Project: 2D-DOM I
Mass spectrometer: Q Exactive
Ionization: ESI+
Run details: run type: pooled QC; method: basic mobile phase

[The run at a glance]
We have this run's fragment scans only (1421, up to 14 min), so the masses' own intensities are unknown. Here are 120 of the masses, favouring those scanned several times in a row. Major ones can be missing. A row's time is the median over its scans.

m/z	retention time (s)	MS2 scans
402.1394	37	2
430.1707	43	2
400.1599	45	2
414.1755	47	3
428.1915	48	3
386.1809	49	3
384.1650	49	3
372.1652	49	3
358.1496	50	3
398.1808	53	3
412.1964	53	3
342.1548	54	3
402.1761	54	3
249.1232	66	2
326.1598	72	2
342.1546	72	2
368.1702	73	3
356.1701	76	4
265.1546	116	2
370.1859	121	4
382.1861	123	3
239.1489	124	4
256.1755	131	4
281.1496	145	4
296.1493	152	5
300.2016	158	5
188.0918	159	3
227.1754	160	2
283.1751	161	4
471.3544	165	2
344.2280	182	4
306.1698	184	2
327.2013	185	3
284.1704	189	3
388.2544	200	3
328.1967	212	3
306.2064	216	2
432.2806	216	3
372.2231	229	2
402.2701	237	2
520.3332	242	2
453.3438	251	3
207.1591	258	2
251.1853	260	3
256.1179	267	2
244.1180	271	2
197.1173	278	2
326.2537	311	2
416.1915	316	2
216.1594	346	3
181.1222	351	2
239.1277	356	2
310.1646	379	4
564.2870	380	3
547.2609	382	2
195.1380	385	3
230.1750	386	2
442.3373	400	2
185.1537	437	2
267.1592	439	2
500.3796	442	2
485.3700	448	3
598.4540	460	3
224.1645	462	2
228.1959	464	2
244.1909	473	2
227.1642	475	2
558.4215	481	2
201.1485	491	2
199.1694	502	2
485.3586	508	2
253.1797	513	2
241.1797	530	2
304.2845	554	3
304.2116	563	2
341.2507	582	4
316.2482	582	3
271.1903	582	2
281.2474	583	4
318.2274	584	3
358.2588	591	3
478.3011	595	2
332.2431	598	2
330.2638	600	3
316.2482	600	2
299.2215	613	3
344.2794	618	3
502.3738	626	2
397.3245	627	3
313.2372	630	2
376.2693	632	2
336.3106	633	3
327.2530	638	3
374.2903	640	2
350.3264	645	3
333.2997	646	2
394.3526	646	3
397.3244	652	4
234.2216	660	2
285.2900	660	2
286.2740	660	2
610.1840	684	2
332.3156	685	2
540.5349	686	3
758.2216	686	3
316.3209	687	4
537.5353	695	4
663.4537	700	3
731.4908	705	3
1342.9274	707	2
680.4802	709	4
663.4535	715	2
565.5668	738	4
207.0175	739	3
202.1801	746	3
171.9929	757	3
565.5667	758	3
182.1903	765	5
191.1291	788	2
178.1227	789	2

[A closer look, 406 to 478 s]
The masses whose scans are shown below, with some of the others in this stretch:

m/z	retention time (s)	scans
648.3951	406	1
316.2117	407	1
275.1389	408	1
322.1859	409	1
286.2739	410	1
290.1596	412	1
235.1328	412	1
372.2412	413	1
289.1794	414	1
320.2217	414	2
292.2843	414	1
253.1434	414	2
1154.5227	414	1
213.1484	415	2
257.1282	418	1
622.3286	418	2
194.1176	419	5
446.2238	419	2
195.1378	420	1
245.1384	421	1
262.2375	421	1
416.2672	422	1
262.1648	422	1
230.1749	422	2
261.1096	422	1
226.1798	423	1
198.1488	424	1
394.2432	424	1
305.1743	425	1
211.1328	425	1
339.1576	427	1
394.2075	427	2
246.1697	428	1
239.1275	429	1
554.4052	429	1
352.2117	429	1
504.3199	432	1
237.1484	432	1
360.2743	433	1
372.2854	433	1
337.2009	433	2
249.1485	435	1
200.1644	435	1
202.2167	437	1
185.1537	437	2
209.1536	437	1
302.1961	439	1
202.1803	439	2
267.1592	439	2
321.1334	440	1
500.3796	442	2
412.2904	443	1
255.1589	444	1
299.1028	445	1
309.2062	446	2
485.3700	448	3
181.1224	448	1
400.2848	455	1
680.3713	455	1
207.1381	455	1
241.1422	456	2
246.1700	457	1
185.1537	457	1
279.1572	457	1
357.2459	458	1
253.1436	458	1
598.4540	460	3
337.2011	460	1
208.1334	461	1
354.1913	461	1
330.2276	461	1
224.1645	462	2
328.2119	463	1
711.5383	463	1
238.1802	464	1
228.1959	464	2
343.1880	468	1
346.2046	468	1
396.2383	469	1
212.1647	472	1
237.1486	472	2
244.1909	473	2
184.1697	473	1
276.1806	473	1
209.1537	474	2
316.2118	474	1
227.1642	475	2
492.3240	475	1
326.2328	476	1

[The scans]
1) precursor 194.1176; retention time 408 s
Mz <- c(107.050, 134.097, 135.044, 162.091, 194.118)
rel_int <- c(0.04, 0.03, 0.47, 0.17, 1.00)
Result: Ion C11H16NO2+, likely [M+H]+ of C11H15NO2; structure open. Estimated probability 0.78.
Annotated peaks: 194.118 C11H16NO2+ (precursor); 162.091 C10H12NO+; 135.044 C8H7O2+; 134.097 C9H12N+; 107.050 C7H7O+

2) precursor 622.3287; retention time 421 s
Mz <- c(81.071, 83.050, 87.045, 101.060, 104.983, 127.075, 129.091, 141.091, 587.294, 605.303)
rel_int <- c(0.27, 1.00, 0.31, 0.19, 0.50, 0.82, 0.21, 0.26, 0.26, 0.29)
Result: Neutral losses: NH3 to 605.303, H2O + NH3 to 587.294. By mass alone: 141.091 C8H13O2+, 127.075 C7H11O2+, 101.060 C5H9O2+, 87.045 C4H7O2+, 83.050 C5H7O+, 81.071 C6H9+. No confident formula. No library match.

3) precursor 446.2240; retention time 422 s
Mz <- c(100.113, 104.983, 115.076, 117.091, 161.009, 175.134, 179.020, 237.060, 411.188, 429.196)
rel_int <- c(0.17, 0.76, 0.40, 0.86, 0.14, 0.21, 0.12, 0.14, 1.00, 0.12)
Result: Ion formula probably C18H40NO7S2+. Estimated probability 0.79.
Annotated peaks: 411.188 C18H35O6S2+; 179.020 C6H11O2S2+; 175.134 C9H19O3+; 117.091 C6H13O2+; 115.076 C6H11O2+; 104.983 C3H5S2+

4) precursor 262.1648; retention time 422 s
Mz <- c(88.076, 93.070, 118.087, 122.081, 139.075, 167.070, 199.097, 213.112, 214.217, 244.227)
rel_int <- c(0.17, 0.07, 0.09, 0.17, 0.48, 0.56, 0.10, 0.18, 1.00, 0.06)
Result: Ion formula probably C12H24NO5+. Estimated probability 0.57.
Annotated peaks: 213.112 C11H17O4+; 199.097 C10H15O4+; 167.070 C9H11O3+; 139.075 C8H11O2+; 122.081 C4H12NO3+; 118.087 C5H12NO2+; 93.070 C7H9+; 88.076 C4H10NO+

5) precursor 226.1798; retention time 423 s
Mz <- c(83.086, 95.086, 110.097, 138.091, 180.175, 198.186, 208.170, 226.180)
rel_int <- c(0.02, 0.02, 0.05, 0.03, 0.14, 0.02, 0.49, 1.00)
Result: Ion C13H24NO2+, likely [M+H]+ of C13H23NO2; structure open. Estimated probability 0.87.
Annotated peaks: 226.180 C13H24NO2+ (precursor); 208.170 C13H22NO+; 198.186 C12H24NO+; 180.175 C12H22N+; 138.091 C8H12NO+; 110.097 C7H12N+; 95.086 C7H11+; 83.086 C6H11+

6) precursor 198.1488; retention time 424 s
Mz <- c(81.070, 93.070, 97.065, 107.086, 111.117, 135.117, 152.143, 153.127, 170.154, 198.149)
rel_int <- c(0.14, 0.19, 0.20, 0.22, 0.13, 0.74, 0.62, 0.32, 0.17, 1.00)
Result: Composition C11H20NO2+; not identified further. Estimated probability 1.00.
Annotated peaks: 198.149 C11H20NO2+ (precursor); 170.154 C10H20NO+; 153.127 C10H17O+; 152.143 C10H18N+; 135.117 C10H15+; 111.117 C8H15+; 107.086 C8H11+; 97.065 C6H9O+; 93.070 C7H9+; 81.070 C6H9+

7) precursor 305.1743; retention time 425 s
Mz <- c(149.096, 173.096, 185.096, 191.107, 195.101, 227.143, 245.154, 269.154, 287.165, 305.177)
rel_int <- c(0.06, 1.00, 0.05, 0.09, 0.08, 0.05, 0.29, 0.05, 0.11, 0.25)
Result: Composition C18H25O4+; not identified further. Estimated probability 1.00.
Annotated peaks: 305.177 C18H25O4+ (precursor); 287.165 C18H23O3+; 269.154 C18H21O2+; 245.154 C16H21O2+; 227.143 C16H19O+; 195.101 C11H15O3+; 191.107 C12H15O2+; 185.096 C13H13O+; 173.096 C12H13O+; 149.096 C10H13O+

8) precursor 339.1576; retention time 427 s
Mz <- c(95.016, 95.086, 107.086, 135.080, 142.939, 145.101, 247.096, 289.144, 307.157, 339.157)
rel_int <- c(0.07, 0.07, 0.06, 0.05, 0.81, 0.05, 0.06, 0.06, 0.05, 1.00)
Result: By mass alone: 145.101 C11H13+, 107.086 C8H11+, 95.086 C7H11+. No confident formula. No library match.

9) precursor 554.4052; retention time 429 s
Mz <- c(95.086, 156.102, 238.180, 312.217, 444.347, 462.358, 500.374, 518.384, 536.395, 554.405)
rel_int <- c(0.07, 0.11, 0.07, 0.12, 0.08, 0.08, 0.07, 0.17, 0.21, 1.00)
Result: Composition C31H56NO7+; not identified further. Estimated probability 0.91.
Annotated peaks: 554.405 C31H56NO7+ (precursor); 536.395 C31H54NO6+; 518.384 C31H52NO5+; 500.374 C31H50NO4+; 462.358 C28H48NO4+; 444.347 C28H46NO3+; 312.217 C17H30NO4+; 238.180 C14H24NO2+; 156.102 C8H14NO2+; 95.086 C7H11+

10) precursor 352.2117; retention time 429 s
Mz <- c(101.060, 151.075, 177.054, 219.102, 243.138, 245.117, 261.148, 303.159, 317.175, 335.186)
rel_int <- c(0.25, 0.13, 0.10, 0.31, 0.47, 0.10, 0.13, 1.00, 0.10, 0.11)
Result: Composition C19H30NO5+; not identified further. Estimated probability 1.00.
Annotated peaks: 335.186 C19H27O5+; 317.175 C19H25O4+; 303.159 C18H23O4+; 261.148 C16H21O3+; 243.138 C16H19O2+; 219.102 C13H15O3+; 177.054 C10H9O3+; 151.075 C9H11O2+; 101.060 C5H9O2+

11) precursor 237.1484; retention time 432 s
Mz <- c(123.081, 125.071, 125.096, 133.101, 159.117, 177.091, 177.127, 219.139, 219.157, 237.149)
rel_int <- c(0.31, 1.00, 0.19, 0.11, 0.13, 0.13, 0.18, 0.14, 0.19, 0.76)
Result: Composition C14H21O3+; not identified further. Estimated probability 1.00.
Annotated peaks: 237.149 C14H21O3+ (precursor); 219.139 C14H19O2+; 177.127 C12H17O+; 177.091 C11H13O2+; 159.117 C12H15+; 133.101 C10H13+; 125.096 C8H13O+; 123.081 C8H11O+

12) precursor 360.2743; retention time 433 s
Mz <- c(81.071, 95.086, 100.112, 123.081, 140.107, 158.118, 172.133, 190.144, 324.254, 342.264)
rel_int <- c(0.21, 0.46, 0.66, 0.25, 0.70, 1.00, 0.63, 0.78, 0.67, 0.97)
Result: Ion C19H38NO5+, likely [M+H]+ of C19H37NO5; structure open. Estimated probability 0.94.
Annotated peaks: 342.264 C19H36NO4+; 324.254 C19H34NO3+; 190.144 C9H20NO3+; 172.133 C9H18NO2+; 158.118 C8H16NO2+; 140.107 C8H14NO+; 123.081 C8H11O+; 100.112 C6H14N+; 95.086 C7H11+; 81.071 C6H9+

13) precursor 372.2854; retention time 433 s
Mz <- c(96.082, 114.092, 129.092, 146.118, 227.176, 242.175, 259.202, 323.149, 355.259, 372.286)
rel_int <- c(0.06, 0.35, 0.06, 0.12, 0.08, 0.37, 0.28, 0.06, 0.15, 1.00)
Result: Ion C19H38N3O4+, likely [M+H]+ of C19H37N3O4; structure open. Estimated probability 0.96. Likely class: Fatty Acyls.
Chance of each structure for C19H37N3O4 [M+H]+: COC(=O)CCCCCNC(=O)CCCCCNC(=O)CCCCCN (in silico): 0.17; other: 0.83
Annotated peaks: 372.286 C19H38N3O4+ (precursor); 355.259 C19H35N2O4+; 259.202 C13H27N2O3+; 242.175 C13H24NO3+; 227.176 C12H23N2O2+; 146.118 C7H16NO2+; 129.092 C7H13O2+; 114.092 C6H12NO+; 96.082 C6H10N+

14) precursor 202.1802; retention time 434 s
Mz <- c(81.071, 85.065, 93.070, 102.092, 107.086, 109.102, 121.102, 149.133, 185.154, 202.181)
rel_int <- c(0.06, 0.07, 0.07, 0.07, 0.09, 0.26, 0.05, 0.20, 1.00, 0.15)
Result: Composition C11H24NO2+; not identified further. Estimated probability 1.00.
Annotated peaks: 202.181 C11H24NO2+ (precursor); 185.154 C11H21O2+; 149.133 C11H17+; 121.102 C9H13+; 109.102 C8H13+; 107.086 C8H11+; 93.070 C7H9+; 85.065 C5H9O+; 81.071 C6H9+

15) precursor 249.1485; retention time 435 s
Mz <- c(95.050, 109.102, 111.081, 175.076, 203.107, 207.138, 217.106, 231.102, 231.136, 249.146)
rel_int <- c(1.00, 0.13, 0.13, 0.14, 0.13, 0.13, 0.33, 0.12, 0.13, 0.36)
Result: Ion C15H21O3+, likely [M+H]+ of C15H20O3; structure open. Estimated probability 0.78.
Annotated peaks: 207.138 C13H19O2+; 203.107 C13H15O2+; 175.076 C11H11O2+; 111.081 C7H11O+; 109.102 C8H13+; 95.050 C6H7O+

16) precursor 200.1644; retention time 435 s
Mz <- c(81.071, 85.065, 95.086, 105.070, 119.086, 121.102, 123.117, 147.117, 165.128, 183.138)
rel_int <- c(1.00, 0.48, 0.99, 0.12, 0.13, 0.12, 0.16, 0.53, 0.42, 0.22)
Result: Composition C11H22NO2+; not identified further. Estimated probability 0.96.
Annotated peaks: 183.138 C11H19O2+; 165.128 C11H17O+; 147.117 C11H15+; 123.117 C9H15+; 121.102 C9H13+; 119.086 C9H11+; 105.070 C8H9+; 95.086 C7H11+; 85.065 C5H9O+; 81.071 C6H9+

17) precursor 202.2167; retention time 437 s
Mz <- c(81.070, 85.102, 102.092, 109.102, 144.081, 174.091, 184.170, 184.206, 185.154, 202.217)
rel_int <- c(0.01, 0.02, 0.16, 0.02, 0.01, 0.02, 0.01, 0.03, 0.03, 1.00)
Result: Composition C12H28NO+; not identified further. Estimated probability 0.92.
Annotated peaks: 202.217 C12H28NO+ (precursor); 184.206 C12H26N+; 109.102 C8H13+; 102.092 C5H12NO+; 85.102 C6H13+; 81.070 C6H9+

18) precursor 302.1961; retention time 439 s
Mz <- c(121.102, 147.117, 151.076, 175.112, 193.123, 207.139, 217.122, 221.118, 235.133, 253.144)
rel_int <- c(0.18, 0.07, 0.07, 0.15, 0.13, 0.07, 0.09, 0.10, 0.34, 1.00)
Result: Composition C15H28NO5+; not identified further. Estimated probability 1.00.
Annotated peaks: 253.144 C14H21O4+; 235.133 C14H19O3+; 221.118 C13H17O3+; 217.122 C14H17O2+; 207.139 C13H19O2+; 193.123 C12H17O2+; 175.112 C12H15O+; 151.076 C9H11O2+; 147.117 C11H15+; 121.102 C9H13+

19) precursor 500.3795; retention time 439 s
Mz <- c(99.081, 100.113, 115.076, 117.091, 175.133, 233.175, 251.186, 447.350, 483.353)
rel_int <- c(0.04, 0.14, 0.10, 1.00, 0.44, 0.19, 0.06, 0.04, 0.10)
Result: [M+NH4]+ of C24H50O9, probably PPG (8), CC(O)COC(C)COC(C)COC(C)COC(C)COC(C)COC(C)COC(C)CO. Estimated probability 0.75. Likely class: Organooxygen compounds.
Chance of each structure for C24H50O9 [M+NH4]+: PPG (8), CC(O)COC(C)COC(C)COC(C)COC(C)COC(C)COC(C)COC(C)CO: 0.75; OCCCOCCCOCCCOCCCOCCCOCCCOCCCOCCCO: 0.05; CC(O)COC(C)COC(C)COC(C)COCC(C)OCC(C)OCC(C)OCC(C)O: 0.04; other: 0.16
Annotated peaks: 483.353 C24H51O9+; 251.186 C12H27O5+; 233.175 C12H25O4+; 175.133 C9H19O3+; 117.091 C6H13O2+; 115.076 C6H11O2+; 99.081 C6H11O+

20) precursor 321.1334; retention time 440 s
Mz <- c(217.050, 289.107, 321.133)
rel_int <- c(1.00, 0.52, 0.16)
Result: Ion C17H21O6+, likely [M+H]+ of C17H20O6; structure open. Estimated probability 0.94.
Annotated peaks: 321.133 C17H21O6+ (precursor); 289.107 C16H17O5+; 217.050 C12H9O4+

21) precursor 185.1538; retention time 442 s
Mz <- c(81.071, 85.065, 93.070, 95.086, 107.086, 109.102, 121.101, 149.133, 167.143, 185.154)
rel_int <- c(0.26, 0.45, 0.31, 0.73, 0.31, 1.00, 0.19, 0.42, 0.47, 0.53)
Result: Composition C11H21O2+; not identified further. Estimated probability 1.00.
Annotated peaks: 185.154 C11H21O2+ (precursor); 167.143 C11H19O+; 149.133 C11H17+; 121.101 C9H13+; 109.102 C8H13+; 107.086 C8H11+; 95.086 C7H11+; 93.070 C7H9+; 85.065 C5H9O+; 81.071 C6H9+

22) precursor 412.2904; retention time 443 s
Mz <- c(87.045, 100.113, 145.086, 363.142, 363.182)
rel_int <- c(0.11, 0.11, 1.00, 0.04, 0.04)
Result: Ranked ion formulas (unconfirmed): C19H42NO8+ 0.51. If C19H42NO8+: fragments: 145.086 C7H13O3+, 87.045 C4H7O2+. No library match.

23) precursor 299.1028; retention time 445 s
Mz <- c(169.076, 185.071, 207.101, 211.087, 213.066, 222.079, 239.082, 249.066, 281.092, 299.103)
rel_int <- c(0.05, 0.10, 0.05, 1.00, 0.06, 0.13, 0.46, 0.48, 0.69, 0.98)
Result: Ion C16H15N2O4+, likely [M+H]+ of C16H14N2O4; structure open. Estimated probability 0.96. Likely class: Harmala alkaloids.
Chance of each structure for C16H14N2O4 [M+H]+: COC(=O)C(O)CC(=O)c1nccc2c1[nH]c1ccccc12 (in silico): 0.15; other: 0.85
Annotated peaks: 299.103 C16H15N2O4+ (precursor); 281.092 C16H13N2O3+; 249.066 C15H9N2O2+; 239.082 C14H11N2O2+; 222.079 C14H10N2O+•; 213.066 C12H9N2O2+; 211.087 C13H11N2O+; 185.071 C11H9N2O+; 169.076 C11H9N2+

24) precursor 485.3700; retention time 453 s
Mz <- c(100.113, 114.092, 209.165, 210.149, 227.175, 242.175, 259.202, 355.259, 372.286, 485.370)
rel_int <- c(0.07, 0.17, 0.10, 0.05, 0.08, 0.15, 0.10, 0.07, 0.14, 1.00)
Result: Composition C25H49N4O5+; not identified further. Estimated probability 1.00. Likely class: Carboxylic acids and derivatives.
Annotated peaks: 485.370 C25H49N4O5+ (precursor); 372.286 C19H38N3O4+; 355.259 C19H35N2O4+; 259.202 C13H27N2O3+; 242.175 C13H24NO3+; 227.175 C12H23N2O2+; 210.149 C12H20NO2+; 209.165 C12H21N2O+; 114.092 C6H12NO+; 100.113 C6H14N+

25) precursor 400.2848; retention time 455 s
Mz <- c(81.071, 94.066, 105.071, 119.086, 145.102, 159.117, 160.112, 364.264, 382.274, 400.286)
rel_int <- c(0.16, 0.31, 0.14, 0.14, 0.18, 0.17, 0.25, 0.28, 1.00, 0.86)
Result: Ion C25H38NO3+, likely [M+H]+ of C25H37NO3; structure open. Estimated probability 0.82.
Annotated peaks: 400.286 C25H38NO3+ (precursor); 382.274 C25H36NO2+; 364.264 C25H34NO+; 160.112 C11H14N+; 159.117 C12H15+; 145.102 C11H13+; 119.086 C9H11+; 105.071 C8H9+; 94.066 C6H8N+; 81.071 C6H9+

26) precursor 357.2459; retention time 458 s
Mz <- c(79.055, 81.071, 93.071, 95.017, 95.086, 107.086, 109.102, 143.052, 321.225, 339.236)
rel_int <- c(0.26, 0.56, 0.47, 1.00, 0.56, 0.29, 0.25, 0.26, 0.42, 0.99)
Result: Precursor ion composition C20H37O3S+; no structure assigned.
Annotated peaks: 339.236 C20H35O2S+; 321.225 C20H33OS+; 143.052 C7H11OS+; 109.102 C8H13+; 107.086 C8H11+; 95.086 C7H11+; 95.017 C2H7O2S+; 93.071 C7H9+; 81.071 C6H9+; 79.055 C6H7+

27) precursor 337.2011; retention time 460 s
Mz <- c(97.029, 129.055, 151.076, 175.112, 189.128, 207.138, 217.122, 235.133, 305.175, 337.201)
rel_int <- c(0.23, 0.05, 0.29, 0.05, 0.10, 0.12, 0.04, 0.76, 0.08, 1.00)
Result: Ion C19H29O5+, likely [M+H]+ of C19H28O5; structure open. Estimated probability 0.83.
Annotated peaks: 337.201 C19H29O5+ (precursor); 305.175 C18H25O4+; 235.133 C14H19O3+; 217.122 C14H17O2+; 207.138 C13H19O2+; 189.128 C13H17O+; 175.112 C12H15O+; 151.076 C9H11O2+; 129.055 C6H9O3+; 97.029 C5H5O2+

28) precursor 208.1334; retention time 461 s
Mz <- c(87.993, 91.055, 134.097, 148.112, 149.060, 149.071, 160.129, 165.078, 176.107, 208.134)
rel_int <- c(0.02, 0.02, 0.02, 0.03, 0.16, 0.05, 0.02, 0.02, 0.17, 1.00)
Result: Composition C12H18NO2+; not identified further. Estimated probability 0.95.
Annotated peaks: 208.134 C12H18NO2+ (precursor); 176.107 C11H14NO+; 165.078 C9H11NO2+•; 149.060 C9H9O2+; 148.112 C10H14N+; 134.097 C9H12N+; 91.055 C7H7+

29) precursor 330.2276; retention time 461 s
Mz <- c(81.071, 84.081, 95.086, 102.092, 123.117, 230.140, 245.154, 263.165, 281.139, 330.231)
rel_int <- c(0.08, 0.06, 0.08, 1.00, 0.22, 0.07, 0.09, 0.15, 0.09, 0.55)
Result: Ranked ion formulas (unconfirmed): C17H32NO5+ 0.72. Top candidate: [M+H]+ of C17H31NO5. If C17H32NO5+: peaks explained: 263.165 C16H23O3+, 245.154 C16H21O2+, 230.140 C11H20NO4+, 123.117 C9H15+, 102.092 C5H12NO+, 95.086 C7H11+, 84.081 C5H10N+, 81.071 C6H9+. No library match.

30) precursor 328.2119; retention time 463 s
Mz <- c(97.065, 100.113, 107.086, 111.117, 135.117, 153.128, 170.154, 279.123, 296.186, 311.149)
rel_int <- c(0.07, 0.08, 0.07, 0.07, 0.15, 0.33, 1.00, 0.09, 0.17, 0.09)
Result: Composition C17H30NO5+; not identified further. Estimated probability 1.00.
Annotated peaks: 296.186 C16H26NO4+; 170.154 C10H20NO+; 153.128 C10H17O+; 135.117 C10H15+; 111.117 C8H15+; 107.086 C8H11+; 97.065 C6H9O+

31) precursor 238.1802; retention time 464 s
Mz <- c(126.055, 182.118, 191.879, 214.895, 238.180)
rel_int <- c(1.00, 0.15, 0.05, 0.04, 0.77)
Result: Ion C14H24NO2+, likely [M+H]+ of C14H23NO2; structure open. Estimated probability 0.85.
Annotated peaks: 238.180 C14H24NO2+ (precursor); 182.118 C10H16NO2+; 126.055 C6H8NO2+

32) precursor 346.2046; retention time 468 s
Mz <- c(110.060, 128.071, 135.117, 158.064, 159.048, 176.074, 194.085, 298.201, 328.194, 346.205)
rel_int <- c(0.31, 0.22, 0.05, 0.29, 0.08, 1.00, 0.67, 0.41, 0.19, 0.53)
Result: Ion formula probably C17H32NO4S+. Estimated probability 0.87.
Annotated peaks: 346.205 C17H32NO4S+ (precursor); 328.194 C17H30NO3S+; 298.201 C16H28NO4+; 194.085 C7H16NO3S+; 176.074 C7H14NO2S+; 159.048 C7H11O2S+; 158.064 C7H12NOS+; 135.117 C10H15+; 128.071 C6H10NO2+; 110.060 C6H8NO+

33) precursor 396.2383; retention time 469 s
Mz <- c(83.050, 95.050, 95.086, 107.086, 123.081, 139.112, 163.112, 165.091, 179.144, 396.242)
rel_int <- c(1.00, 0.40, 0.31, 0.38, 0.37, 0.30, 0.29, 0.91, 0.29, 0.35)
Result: Composition C21H34NO6+; not identified further. Estimated probability 1.00.
Annotated peaks: 396.242 C21H34NO6+ (precursor); 179.144 C12H19O+; 165.091 C10H13O2+; 163.112 C11H15O+; 139.112 C9H15O+; 123.081 C8H11O+; 107.086 C8H11+; 95.086 C7H11+; 95.050 C6H7O+; 83.050 C5H7O+

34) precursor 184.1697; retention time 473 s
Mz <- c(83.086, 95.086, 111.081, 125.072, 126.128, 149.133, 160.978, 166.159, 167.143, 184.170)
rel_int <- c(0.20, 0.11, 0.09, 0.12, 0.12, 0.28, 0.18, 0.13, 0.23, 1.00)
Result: Composition C11H22NO+; not identified further. Estimated probability 1.00. Likely class: Fatty Acyls.
Annotated peaks: 184.170 C11H22NO+ (precursor); 167.143 C11H19O+; 166.159 C11H20N+; 149.133 C11H17+; 126.128 C8H16N+; 111.081 C7H11O+; 95.086 C7H11+; 83.086 C6H11+

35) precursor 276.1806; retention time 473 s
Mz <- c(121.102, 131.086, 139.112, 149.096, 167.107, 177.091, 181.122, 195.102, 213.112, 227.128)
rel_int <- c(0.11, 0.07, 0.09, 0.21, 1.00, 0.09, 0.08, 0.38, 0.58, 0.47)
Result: Ion C13H26NO5+, likely [M+NH4]+ of C13H22O5; structure open. Estimated probability 1.00.
Chance of each structure for C13H22O5 [M+NH4]+: dimethyl 4-oxoundecanedioate, COC(=O)CCCCCCC(=O)CCC(=O)OC: 0.43; dimethyl 6-oxoundecanedioate, COC(=O)CCCCC(=O)CCCCC(=O)OC: 0.09; dimethyl 5-oxoundecanedioate, COC(=O)CCCCCC(=O)CCCC(=O)OC: 0.06; dimethyl 2-(4-oxobutyl)heptanedioate, COC(=O)CCCCC(CCCC=O)C(=O)OC: 0.06; other: 0.36
Annotated peaks: 227.128 C12H19O4+; 213.112 C11H17O4+; 195.102 C11H15O3+; 181.122 C11H17O2+; 177.091 C11H13O2+; 167.107 C10H15O2+; 149.096 C10H13O+; 139.112 C9H15O+; 131.086 C10H11+; 121.102 C9H13+

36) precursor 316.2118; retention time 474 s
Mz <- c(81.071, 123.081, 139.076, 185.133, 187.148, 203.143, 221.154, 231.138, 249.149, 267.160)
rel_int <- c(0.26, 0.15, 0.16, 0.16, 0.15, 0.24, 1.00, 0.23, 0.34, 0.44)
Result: Composition C16H30NO5+; not identified further. Estimated probability 1.00.
Annotated peaks: 267.160 C15H23O4+; 249.149 C15H21O3+; 231.138 C15H19O2+; 221.154 C14H21O2+; 203.143 C14H19O+; 187.148 C14H19+; 185.133 C14H17+; 139.076 C8H11O2+; 123.081 C8H11O+; 81.071 C6H9+

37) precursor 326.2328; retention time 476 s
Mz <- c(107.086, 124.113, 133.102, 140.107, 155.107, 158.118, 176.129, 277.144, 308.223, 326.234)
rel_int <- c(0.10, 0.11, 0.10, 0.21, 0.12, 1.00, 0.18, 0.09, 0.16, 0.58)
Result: Composition C18H32NO4+; not identified further. Estimated probability 1.00.
Annotated peaks: 326.234 C18H32NO4+ (precursor); 308.223 C18H30NO3+; 176.129 C8H18NO3+; 158.118 C8H16NO2+; 155.107 C9H15O2+; 140.107 C8H14NO+; 133.102 C10H13+; 124.113 C8H14N+; 107.086 C8H11+

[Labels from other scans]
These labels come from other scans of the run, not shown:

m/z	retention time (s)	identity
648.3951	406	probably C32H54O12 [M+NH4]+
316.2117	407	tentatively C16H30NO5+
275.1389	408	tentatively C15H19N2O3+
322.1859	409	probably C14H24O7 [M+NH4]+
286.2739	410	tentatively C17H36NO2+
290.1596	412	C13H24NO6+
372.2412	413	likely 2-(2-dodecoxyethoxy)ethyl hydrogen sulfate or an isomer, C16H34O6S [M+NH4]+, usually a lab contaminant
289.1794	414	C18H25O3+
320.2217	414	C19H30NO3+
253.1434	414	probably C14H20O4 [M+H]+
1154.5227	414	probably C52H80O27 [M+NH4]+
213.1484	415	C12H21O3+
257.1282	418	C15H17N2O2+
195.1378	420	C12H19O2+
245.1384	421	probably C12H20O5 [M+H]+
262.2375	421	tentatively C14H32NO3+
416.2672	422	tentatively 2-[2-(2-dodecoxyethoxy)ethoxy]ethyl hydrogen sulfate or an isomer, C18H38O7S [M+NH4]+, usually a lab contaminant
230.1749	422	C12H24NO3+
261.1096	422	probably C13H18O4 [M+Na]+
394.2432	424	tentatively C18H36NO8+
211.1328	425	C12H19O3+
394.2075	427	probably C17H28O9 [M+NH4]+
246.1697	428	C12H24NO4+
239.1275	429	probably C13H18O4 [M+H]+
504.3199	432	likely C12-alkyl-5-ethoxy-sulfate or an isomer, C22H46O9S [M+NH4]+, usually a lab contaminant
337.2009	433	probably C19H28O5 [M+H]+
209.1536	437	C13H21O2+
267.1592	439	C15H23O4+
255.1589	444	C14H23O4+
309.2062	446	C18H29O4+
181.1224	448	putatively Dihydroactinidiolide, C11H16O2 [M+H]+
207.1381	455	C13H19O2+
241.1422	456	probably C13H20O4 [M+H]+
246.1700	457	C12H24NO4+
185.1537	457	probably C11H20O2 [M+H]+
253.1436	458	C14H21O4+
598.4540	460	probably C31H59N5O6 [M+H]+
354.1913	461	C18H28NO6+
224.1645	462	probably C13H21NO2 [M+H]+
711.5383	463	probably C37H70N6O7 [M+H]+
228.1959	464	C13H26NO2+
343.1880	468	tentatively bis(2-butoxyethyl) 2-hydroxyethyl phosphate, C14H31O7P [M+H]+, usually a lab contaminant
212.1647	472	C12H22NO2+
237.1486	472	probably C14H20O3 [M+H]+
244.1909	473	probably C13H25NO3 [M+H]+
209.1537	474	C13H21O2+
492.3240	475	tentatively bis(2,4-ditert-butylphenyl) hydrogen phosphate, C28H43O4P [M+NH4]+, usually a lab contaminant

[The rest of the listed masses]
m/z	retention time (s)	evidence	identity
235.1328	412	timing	probably [M+H-H2O]+ of the molecule that gives 253.1434 (C14H20O4)
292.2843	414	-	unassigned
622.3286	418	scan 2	unassigned
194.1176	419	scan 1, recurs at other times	probably C11H15NO2 [M+H]+ (perhaps background, or a peak's tail)
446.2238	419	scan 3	tentatively C18H40NO7S2+
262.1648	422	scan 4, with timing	probably [M+NH4]+ of the molecule that gives 245.1384 (C12H20O5)
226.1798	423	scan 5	probably C13H23NO2 [M+H]+
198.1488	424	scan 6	C11H20NO2+
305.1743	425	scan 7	C18H25O4+
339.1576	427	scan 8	unassigned
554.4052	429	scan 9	C31H56NO7+
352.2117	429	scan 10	C19H30NO5+
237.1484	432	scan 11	C14H21O3+
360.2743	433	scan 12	probably C19H37NO5 [M+H]+
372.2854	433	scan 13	probably C19H37N3O4 [M+H]+
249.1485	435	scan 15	probably C15H20O3 [M+H]+
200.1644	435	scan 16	C11H22NO2+
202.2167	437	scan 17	C12H28NO+
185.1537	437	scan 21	C11H21O2+
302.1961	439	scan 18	C15H28NO5+
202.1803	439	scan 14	C11H24NO2+
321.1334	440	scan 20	probably C17H20O6 [M+H]+
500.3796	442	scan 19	likely PPG (8), C24H50O9 [M+NH4]+, usually a lab contaminant
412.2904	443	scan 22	unassigned
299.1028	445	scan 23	probably C16H14N2O4 [M+H]+
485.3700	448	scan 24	C25H49N4O5+
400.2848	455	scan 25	probably C25H37NO3 [M+H]+
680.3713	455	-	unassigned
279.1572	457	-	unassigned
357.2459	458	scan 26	C20H37O3S+
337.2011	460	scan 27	probably C19H28O5 [M+H]+
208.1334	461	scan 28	C12H18NO2+
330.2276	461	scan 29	unassigned
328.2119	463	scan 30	C17H30NO5+
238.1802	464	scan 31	probably C14H23NO2 [M+H]+
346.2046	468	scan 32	tentatively C17H32NO4S+
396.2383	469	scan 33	C21H34NO6+
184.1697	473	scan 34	C11H22NO+
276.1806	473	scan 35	probably C13H22O5 [M+NH4]+
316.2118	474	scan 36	C16H30NO5+
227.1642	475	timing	probably [M+H-NH3]+ of the molecule that gives 244.1909 (C13H25NO3)
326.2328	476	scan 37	C18H32NO4+

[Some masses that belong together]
- At 414 s, 2 masses probably come from one molecule, C14H20O4: 253.1434 [M+H]+ and 235.1328 [M+H-H2O]+.
- At 421 s, 2 masses probably come from one molecule, C12H20O5: 245.1384 [M+H]+ and 262.1648 [M+NH4]+.
- At 473 s, 2 masses probably come from one molecule, C13H25NO3: 244.1909 [M+H]+ and 227.1642 [M+H-NH3]+.